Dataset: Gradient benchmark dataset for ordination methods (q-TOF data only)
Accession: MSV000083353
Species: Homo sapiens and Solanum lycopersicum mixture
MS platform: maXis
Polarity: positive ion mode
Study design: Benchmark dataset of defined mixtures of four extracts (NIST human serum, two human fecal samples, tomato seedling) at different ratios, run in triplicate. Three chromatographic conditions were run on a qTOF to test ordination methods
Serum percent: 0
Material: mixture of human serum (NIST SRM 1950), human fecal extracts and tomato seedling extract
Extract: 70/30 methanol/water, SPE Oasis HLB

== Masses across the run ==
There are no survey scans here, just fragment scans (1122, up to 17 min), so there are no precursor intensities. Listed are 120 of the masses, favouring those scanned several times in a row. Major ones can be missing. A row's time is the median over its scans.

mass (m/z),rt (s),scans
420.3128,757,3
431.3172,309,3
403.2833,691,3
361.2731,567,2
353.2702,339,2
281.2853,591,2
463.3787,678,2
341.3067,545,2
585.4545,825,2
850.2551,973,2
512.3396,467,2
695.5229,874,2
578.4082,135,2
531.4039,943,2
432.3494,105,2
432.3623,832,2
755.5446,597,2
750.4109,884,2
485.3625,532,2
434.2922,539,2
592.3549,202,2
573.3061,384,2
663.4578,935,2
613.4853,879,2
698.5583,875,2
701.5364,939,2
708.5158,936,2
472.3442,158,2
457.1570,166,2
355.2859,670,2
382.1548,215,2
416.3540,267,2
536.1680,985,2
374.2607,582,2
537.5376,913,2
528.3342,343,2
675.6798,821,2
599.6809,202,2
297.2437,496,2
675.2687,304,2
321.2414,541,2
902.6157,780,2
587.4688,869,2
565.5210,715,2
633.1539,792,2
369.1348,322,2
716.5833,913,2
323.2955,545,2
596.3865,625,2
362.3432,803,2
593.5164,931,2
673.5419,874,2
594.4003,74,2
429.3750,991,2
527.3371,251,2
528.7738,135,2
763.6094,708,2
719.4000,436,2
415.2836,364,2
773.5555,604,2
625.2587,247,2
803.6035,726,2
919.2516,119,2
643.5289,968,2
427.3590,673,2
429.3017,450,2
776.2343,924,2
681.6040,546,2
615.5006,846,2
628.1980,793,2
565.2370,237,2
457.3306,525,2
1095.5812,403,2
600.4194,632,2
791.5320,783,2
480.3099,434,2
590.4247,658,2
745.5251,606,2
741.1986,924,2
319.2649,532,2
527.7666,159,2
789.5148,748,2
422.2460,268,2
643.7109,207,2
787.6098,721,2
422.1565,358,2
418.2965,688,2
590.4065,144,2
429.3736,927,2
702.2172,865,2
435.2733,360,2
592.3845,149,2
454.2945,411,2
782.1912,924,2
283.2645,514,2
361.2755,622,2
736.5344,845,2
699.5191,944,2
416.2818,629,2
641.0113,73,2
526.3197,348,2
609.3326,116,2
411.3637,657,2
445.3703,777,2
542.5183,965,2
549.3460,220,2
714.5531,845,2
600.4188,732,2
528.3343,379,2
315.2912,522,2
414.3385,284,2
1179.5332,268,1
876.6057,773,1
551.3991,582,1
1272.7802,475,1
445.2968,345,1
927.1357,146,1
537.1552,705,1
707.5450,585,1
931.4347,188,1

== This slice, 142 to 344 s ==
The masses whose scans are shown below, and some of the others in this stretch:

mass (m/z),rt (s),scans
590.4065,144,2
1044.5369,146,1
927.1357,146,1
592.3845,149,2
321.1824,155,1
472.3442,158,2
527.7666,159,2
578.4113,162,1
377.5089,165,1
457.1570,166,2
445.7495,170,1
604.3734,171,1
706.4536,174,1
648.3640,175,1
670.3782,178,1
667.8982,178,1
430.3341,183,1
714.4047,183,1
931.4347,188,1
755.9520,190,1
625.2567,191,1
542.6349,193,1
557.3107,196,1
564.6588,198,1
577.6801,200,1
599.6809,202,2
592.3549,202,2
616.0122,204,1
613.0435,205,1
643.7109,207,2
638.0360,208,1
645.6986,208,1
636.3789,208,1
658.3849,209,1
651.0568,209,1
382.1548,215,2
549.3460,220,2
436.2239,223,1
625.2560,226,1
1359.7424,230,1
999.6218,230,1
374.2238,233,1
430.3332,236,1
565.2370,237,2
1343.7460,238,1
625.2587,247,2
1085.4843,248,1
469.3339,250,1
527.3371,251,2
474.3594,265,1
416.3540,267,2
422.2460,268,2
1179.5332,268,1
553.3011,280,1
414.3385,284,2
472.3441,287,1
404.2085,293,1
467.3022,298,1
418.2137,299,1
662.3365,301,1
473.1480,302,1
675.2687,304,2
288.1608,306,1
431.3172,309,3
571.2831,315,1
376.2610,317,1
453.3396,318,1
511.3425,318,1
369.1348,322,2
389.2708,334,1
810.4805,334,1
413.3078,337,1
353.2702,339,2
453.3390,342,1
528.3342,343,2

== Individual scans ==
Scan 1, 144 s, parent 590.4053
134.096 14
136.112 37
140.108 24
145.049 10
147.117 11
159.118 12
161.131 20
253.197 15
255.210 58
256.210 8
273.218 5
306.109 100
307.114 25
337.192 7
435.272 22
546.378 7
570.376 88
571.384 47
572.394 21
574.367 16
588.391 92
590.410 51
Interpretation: Best ion formula, uncertain: C34H56NO7+. This scan alone may not settle the call.

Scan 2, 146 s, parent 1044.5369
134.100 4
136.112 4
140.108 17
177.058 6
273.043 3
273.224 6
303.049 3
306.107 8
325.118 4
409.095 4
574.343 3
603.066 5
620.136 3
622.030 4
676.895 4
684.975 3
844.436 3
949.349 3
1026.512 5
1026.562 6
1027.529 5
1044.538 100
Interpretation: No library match. Formula: undetermined. Small ions: 140.108 C8H14NO+, 136.112 C9H14N+.

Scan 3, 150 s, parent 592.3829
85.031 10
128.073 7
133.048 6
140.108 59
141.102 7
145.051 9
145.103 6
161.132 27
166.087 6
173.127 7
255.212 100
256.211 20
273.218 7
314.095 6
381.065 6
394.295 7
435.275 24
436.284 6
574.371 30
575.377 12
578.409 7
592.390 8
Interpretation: Ion C33H54NO8+, likely [M+H]+ of C33H53NO8; structure open. Class: Steroids and steroid derivatives.
Chance of each structure for C33H53NO8 [M+H]+: CC1CNC2(OC3CC4C5CCC6CC(OC7OC(CO)C(O)C(O)C7O)CCC6(C)C5CCC4(C)C3C2C)C(=O)C1 (in silico) 0.11 | CC1CN=C(C(C)C2CCC3C4CC(O)C5CC(OC6OC(CO)C(O)C(O)C6O)CCC5(C)C4CCC23C)CC1=O (in silico) 0.04 | none of these 0.85
Assigned peaks: 592.390 C33H54NO8+ precursor | 435.275 C25H39O6+ | 394.295 C23H40NO4+ | 255.212 C19H27+ | 166.087 C9H12NO2+ | 161.132 C12H17+ | 140.108 C8H14NO+

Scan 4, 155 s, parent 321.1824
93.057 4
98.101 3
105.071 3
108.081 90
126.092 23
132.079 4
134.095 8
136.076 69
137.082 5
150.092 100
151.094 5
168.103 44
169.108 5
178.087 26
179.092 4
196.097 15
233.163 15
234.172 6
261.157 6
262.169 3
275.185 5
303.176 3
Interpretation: Ion C17H25N2O4+, likely [M+H]+ of C17H24N2O4; structure open.
Assigned peaks: 196.097 C10H14NO3+ | 178.087 C10H12NO2+ | 168.103 C9H14NO2+ | 150.092 C9H12NO+ | 136.076 C8H10NO+ | 126.092 C7H12NO+ | 108.081 C7H10N+

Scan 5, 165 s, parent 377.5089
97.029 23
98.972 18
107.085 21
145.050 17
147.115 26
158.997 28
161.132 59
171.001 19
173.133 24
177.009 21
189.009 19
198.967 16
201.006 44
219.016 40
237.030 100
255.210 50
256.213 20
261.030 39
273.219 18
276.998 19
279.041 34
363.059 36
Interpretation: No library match. Formula: undetermined. Small ions: 173.133 C13H17+, 161.132 C12H17+, 107.085 C8H11+.

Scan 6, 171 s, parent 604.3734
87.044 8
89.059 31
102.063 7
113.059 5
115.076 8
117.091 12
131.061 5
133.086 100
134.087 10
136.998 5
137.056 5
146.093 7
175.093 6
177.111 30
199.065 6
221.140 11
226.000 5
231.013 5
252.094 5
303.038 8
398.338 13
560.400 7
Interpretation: Best ion formula, uncertain: C30H54NO11+. This scan alone may not settle the call.
Assigned peaks: 231.013 C8H7O8+ | 133.086 C6H13O3+ | 117.091 C6H13O2+ | 115.076 C6H11O2+ | 113.059 C6H9O2+ | 89.059 C4H9O2+ | 87.044 C4H7O2+

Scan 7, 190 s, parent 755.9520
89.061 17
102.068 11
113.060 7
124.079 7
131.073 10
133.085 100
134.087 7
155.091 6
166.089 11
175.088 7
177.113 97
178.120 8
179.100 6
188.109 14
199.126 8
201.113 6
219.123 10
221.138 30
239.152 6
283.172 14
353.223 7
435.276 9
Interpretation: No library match. Formula: undetermined. Small ions: 113.060 C6H9O2+.

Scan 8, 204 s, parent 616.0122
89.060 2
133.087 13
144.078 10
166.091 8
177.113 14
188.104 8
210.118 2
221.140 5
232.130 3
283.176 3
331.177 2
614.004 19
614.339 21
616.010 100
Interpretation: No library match. Formula: undetermined. Small ions: 133.087 C6H13O3+, 89.060 C4H9O2+. Often a marker: 133.087 (polyethylene glycol unit); isomers are possible.

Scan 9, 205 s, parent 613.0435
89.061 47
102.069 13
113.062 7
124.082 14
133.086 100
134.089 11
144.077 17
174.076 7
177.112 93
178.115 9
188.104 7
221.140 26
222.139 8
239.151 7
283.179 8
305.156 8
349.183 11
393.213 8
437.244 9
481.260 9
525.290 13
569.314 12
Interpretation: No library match. Formula: undetermined. Small ions: 133.086 C6H13O3+. Often a marker: 133.086 (polyethylene glycol unit); isomers are possible.

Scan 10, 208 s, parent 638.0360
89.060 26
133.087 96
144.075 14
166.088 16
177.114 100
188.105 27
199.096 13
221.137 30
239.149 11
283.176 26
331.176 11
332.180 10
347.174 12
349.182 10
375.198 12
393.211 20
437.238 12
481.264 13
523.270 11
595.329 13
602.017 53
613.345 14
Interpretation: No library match. Formula: undetermined. Small ions: 133.087 C6H13O3+, 89.060 C4H9O2+. Often a marker: 133.087 (polyethylene glycol unit), 89.060 (polyethylene glycol unit); isomers are possible.

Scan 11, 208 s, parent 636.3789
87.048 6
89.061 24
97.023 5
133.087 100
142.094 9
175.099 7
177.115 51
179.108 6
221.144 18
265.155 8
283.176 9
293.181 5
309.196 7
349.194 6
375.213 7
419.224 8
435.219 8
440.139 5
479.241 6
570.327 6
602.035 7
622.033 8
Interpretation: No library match. Formula: undetermined. Small ions: 133.087 C6H13O3+, 89.061 C4H9O2+. Often a marker: 133.087 (polyethylene glycol unit), 89.061 (polyethylene glycol unit); isomers are possible.

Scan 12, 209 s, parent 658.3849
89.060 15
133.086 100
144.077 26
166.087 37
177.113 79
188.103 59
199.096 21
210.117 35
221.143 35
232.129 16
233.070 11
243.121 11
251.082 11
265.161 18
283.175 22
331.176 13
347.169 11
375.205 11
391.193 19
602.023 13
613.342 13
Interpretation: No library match. Formula: undetermined. Small ions: 166.087 C9H12NO2+, 144.077 C5H10N3O2+, 89.060 C4H9O2+.

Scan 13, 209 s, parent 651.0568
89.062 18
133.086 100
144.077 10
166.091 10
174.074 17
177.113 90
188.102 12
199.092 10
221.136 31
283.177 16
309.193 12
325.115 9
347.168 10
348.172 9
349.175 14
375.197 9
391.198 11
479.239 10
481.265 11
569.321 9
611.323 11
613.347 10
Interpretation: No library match. Formula: undetermined. Small ions: 133.086 C6H13O3+. Often a marker: 133.086 (polyethylene glycol unit); isomers are possible.

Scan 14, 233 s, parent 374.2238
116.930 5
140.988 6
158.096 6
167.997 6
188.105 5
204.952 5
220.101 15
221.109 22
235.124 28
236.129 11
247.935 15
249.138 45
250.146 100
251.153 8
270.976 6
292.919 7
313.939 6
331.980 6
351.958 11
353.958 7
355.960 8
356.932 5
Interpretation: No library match. Ranked ion formulas (unconfirmed): C24H28N3O+ 0.38. Small ions: 158.096 C11H12N+.

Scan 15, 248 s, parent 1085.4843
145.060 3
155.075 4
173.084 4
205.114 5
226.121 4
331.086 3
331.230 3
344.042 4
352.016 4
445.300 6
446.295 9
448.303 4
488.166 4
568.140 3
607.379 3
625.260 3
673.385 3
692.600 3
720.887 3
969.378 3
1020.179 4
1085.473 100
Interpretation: Ion formula C50H78NaO24+; adduct and structure open. This ion alone may not settle the call.

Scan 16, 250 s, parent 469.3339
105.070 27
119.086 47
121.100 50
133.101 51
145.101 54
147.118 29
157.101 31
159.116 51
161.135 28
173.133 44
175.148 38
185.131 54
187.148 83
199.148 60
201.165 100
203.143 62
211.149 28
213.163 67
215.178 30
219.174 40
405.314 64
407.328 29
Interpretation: Ion formula C30H45O4+; adduct and structure open. Class: Prenol lipids.
Assigned peaks: 405.314 C29H41O+ (loss of CH2O2 + H2O) | 219.174 C15H23O+ | 213.163 C16H21+ | 211.149 C16H19+ | 203.143 C14H19O+ | 199.148 C15H19+ | 187.148 C14H19+ | 175.148 C13H19+ | 173.133 C13H17+ | 159.116 C12H15+ | 157.101 C12H13+ | 145.101 C11H13+ | 133.101 C10H13+ | 119.086 C9H11+ | 105.070 C8H9+

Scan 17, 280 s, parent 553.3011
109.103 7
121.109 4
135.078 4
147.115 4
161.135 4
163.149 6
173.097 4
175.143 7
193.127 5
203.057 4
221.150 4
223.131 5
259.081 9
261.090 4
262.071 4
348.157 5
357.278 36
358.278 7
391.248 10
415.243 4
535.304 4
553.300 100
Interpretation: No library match. Formula: undetermined. Mass differences fit C6H10O5 to 391.248. Small ions: 163.149 C12H19+.

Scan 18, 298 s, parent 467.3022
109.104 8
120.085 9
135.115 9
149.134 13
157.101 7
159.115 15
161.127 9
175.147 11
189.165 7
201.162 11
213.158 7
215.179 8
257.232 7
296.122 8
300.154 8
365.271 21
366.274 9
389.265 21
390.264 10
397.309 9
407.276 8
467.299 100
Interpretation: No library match. Formula: undetermined. Small ions: 157.101 C12H13+.

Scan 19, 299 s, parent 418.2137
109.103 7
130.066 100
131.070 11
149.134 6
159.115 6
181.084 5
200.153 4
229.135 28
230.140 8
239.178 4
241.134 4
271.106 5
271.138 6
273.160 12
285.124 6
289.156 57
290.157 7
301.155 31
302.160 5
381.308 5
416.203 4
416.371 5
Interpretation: Ion C25H28N3O3+, likely [M+H]+ of C25H27N3O3; structure open.
Assigned peaks: 301.155 C17H21N2O3+ | 289.156 C16H21N2O3+ | 285.124 C16H17N2O3+ | 273.160 C16H21N2O2+ | 241.134 C15H17N2O+ | 229.135 C14H17N2O+ | 130.066 C9H8N+

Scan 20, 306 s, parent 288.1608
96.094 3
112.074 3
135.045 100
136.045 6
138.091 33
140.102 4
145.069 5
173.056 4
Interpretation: Neutral formula C17H21NO3 ([M+H]+); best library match Piperanine, SMILES c12ccc(CCC=CC(=O)N3CCCCC3)cc1OCO2. (Organoheterocyclic compounds / Benzodioxoles).
Assigned peaks: 138.091 C8H12NO+ (piece *C=CC(=O)N1CCCCC1) | 135.045 C8H7O2+ methylenedioxybenzyl or methoxybenzoyl

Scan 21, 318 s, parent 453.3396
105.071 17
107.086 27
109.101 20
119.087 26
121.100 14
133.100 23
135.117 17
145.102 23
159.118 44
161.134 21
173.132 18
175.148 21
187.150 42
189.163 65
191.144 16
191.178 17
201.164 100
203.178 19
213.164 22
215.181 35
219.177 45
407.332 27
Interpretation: Ion formula C30H45O3+; adduct and structure open. Class: Prenol lipids.
Assigned peaks: 407.332 C29H43O+ (loss of CH2O2) | 215.181 C16H23+ | 213.164 C16H21+ | 201.164 C15H21+ | 191.144 C13H19O+ | 175.148 C13H19+ | 173.132 C13H17+ | 159.118 C12H15+ | 145.102 C11H13+ | 135.117 C10H15+ | 109.101 C8H13+ | 107.086 C8H11+ | 105.071 C8H9+

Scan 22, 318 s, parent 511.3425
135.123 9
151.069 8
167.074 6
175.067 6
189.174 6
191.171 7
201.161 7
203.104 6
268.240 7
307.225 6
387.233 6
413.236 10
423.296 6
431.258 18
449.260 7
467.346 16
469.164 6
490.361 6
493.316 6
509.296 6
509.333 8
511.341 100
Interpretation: Best ion formula, uncertain: C30H48NaO5+.

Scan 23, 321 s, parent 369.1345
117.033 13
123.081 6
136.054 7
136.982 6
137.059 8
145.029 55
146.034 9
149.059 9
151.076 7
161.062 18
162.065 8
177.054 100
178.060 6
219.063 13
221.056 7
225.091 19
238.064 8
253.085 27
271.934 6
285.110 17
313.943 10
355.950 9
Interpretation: [M+H]+ of C21H20O6, probably curcumin, COc1cc(C=CC(=O)CC(=O)C=Cc2ccc(O)c(OC)c2)ccc1O. This scan alone may not settle the call.
Chance of each structure for C21H20O6 [M+H]+: curcumin, COc1cc(C=CC(=O)CC(=O)C=Cc2ccc(O)c(OC)c2)ccc1O 0.81 | none of these 0.19
Assigned peaks: 253.085 C16H13O3+ | 225.091 C15H13O2+ | 177.054 C10H9O3+ feruloyl acylium | 151.076 C9H11O2+ (piece *C=Cc1ccc(O)c(OC)c1) | 149.059 C9H9O2+ (piece *C=Cc1ccc(O)c(OC)c1) | 145.029 C9H5O2+ | 137.059 C8H9O2+ | 123.081 C8H11O+ | 117.033 C8H5O+

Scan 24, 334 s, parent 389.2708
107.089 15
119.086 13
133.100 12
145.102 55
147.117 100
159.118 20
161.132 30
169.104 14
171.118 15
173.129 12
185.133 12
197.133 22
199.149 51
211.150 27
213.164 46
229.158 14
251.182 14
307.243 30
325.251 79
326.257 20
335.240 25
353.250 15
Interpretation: Ion formula C24H37O4+; adduct and structure open. Class: Steroids and steroid derivatives.
Assigned peaks: 353.250 C24H33O2+ (loss of 2 H2O) | 325.251 C23H33O+ (loss of CH2O2 + H2O) | 307.243 C23H31+ | 229.158 C16H21O+ | 213.164 C16H21+ | 199.149 C15H19+ | 197.133 C15H17+ | 185.133 C14H17+ | 161.132 C12H17+ | 159.118 C12H15+ | 147.117 C11H15+ | 145.102 C11H13+ | 119.086 C9H11+

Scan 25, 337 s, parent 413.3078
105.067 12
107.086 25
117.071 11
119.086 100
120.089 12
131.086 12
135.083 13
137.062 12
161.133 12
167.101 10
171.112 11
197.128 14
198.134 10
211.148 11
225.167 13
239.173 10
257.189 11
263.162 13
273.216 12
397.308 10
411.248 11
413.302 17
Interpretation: Ion formula C27H41O3+; adduct and structure open.
Chance of each structure for C27H40O3 [M+H]+: Calcipotriol, C=C1C(=CC=C2CCCC3(C)C2CCC3C(C)C=CC(O)C2CC2)CC(O)CC1O 0.25 | none of these 0.75
Assigned peaks: 413.302 C27H41O3+ precursor | 211.148 C16H19+ | 161.133 C12H17+ | 131.086 C10H11+ | 119.086 C9H11+ | 117.071 C9H9+ | 107.086 C8H11+

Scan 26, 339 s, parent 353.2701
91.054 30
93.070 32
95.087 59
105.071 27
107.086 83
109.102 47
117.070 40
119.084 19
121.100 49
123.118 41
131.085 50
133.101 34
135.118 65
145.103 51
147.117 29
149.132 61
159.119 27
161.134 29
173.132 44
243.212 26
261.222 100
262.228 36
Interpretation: Ion C21H37O4+, likely [M+H]+ of C21H36O4; structure open.
Assigned peaks: 261.222 C18H29O+ (loss of C3H8O3) | 243.212 C18H27+ | 173.132 C13H17+ | 149.132 C11H17+ | 147.117 C11H15+ | 133.101 C10H13+ | 131.085 C10H11+ | 123.118 C9H15+ | 117.070 C9H9+ | 109.102 C8H13+ | 107.086 C8H11+ | 93.070 C7H9+ | 91.054 C7H7+

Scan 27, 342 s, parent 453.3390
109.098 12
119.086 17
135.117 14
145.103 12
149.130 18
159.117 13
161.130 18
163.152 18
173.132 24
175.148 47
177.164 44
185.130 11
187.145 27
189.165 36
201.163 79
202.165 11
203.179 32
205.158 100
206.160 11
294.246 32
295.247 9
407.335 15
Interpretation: Tentatively C=C(C)C1CCC2(C(=O)O)CCC3(C)C(CCC4C5(C)CCC(=O)C(C)(C)C5C(O)CC43C)C12 or a related isomer (C30H46O4, [M+H-H2O]+). Class: Prenol lipids.
Chance of each structure: C=C(C)C1CCC2(C(=O)O)CCC3(C)C(CCC4C5(C)CCC(=O)C(C)(C)C5C(O)CC43C)C12 as [M+H-H2O]+ 0.32 | CC(C)C1C2CC3(CCC4(C)C(=CCC5C6(C)CCC(=O)C(C)(C)C6CCC54C)C13)C(=O)O2 as [M+H]+ 0.04 | none of these 0.64
Assigned peaks: 205.158 C14H21O+ | 203.179 C15H23+ | 201.163 C15H21+ | 189.165 C14H21+ | 177.164 C13H21+ | 175.148 C13H19+ | 173.132 C13H17+ | 159.117 C12H15+ | 135.117 C10H15+ | 119.086 C9H11+

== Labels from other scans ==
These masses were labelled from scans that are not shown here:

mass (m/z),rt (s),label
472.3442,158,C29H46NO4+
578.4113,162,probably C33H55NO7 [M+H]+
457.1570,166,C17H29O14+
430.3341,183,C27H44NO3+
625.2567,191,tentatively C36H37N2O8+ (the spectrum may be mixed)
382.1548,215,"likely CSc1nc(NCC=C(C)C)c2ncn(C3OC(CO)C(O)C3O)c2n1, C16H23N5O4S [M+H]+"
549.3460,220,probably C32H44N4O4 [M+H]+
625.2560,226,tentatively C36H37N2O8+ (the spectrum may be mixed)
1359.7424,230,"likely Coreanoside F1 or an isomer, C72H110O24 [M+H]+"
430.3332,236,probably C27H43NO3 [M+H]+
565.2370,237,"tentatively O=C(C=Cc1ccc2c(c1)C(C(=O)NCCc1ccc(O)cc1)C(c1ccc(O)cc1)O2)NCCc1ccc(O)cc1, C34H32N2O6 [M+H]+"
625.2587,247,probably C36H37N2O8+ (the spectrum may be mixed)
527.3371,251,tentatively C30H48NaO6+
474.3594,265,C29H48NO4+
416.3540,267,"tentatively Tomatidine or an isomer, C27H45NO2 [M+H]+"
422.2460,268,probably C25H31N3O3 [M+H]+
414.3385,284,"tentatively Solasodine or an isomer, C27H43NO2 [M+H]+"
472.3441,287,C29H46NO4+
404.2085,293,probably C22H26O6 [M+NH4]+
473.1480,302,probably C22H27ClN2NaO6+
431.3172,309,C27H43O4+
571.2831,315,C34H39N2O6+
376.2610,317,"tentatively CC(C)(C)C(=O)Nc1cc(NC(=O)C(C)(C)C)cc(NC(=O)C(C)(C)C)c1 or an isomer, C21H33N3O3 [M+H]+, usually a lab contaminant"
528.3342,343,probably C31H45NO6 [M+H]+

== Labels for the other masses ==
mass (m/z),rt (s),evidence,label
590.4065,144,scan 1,tentatively C34H56NO7+
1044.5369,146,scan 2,unknown
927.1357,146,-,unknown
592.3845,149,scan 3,probably C33H53NO8 [M+H]+
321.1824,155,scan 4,probably C17H24N2O4 [M+H]+
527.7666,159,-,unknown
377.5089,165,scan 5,unknown
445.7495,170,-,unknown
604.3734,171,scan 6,tentatively C30H54NO11+
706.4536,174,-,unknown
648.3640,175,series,"likely a PEG-type polymer or detergent, one of a series with steps of C2H4O"
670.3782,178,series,"likely a PEG-type polymer or detergent, one of a series with steps of C2H4O"
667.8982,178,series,"likely a PEG-type polymer or detergent, one of a series with steps of C2H4O"
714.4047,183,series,"likely a PEG-type polymer or detergent, one of a series with steps of C2H4O"
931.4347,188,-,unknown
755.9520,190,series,"likely a PEG-type polymer or detergent, one of a series with steps of C2H4O"
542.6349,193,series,"likely a PEG-type polymer or detergent, one of a series with steps of C2H4O"
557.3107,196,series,"likely a PEG-type polymer or detergent, one of a series with steps of C2H4O"
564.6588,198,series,"likely a PEG-type polymer or detergent, one of a series with steps of C2H4O"
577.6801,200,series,"likely a PEG-type polymer or detergent, one of a series with steps of C2H4O"
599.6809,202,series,"likely a PEG-type polymer or detergent, one of a series with steps of C2H4O"
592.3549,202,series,"likely a PEG-type polymer or detergent, one of a series with steps of C2H4O"
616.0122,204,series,"likely a PEG-type polymer or detergent, one of a series with steps of C2H4O"
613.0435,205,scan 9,unknown
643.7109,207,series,"likely a PEG-type polymer or detergent, one of a series with steps of C2H4O"
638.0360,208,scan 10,unknown
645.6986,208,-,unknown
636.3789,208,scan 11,unknown
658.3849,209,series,"likely a PEG-type polymer or detergent, one of a series with steps of C2H4O"
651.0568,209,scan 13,unknown
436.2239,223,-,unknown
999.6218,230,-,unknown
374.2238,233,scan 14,unknown
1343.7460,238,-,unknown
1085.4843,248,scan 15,probably C50H78NaO24+
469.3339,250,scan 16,C30H45O4+
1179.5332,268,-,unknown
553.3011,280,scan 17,unknown
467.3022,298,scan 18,unknown
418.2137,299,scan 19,probably C25H27N3O3 [M+H]+
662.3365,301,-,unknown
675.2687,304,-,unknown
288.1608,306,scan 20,"putatively Piperanine, C17H21NO3 [M+H]+"
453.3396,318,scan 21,C30H45O3+
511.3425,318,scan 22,tentatively C30H48NaO5+
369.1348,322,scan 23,"likely curcumin, C21H20O6 [M+H]+"
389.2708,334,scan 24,C24H37O4+
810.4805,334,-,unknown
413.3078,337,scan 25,C27H41O3+
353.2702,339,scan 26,probably C21H36O4 [M+H]+
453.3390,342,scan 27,"tentatively C=C(C)C1CCC2(C(=O)O)CCC3(C)C(CCC4C5(C)CCC(=O)C(C)(C)C5C(O)CC43C)C12 or an isomer, C30H46O4 [M+H-H2O]+"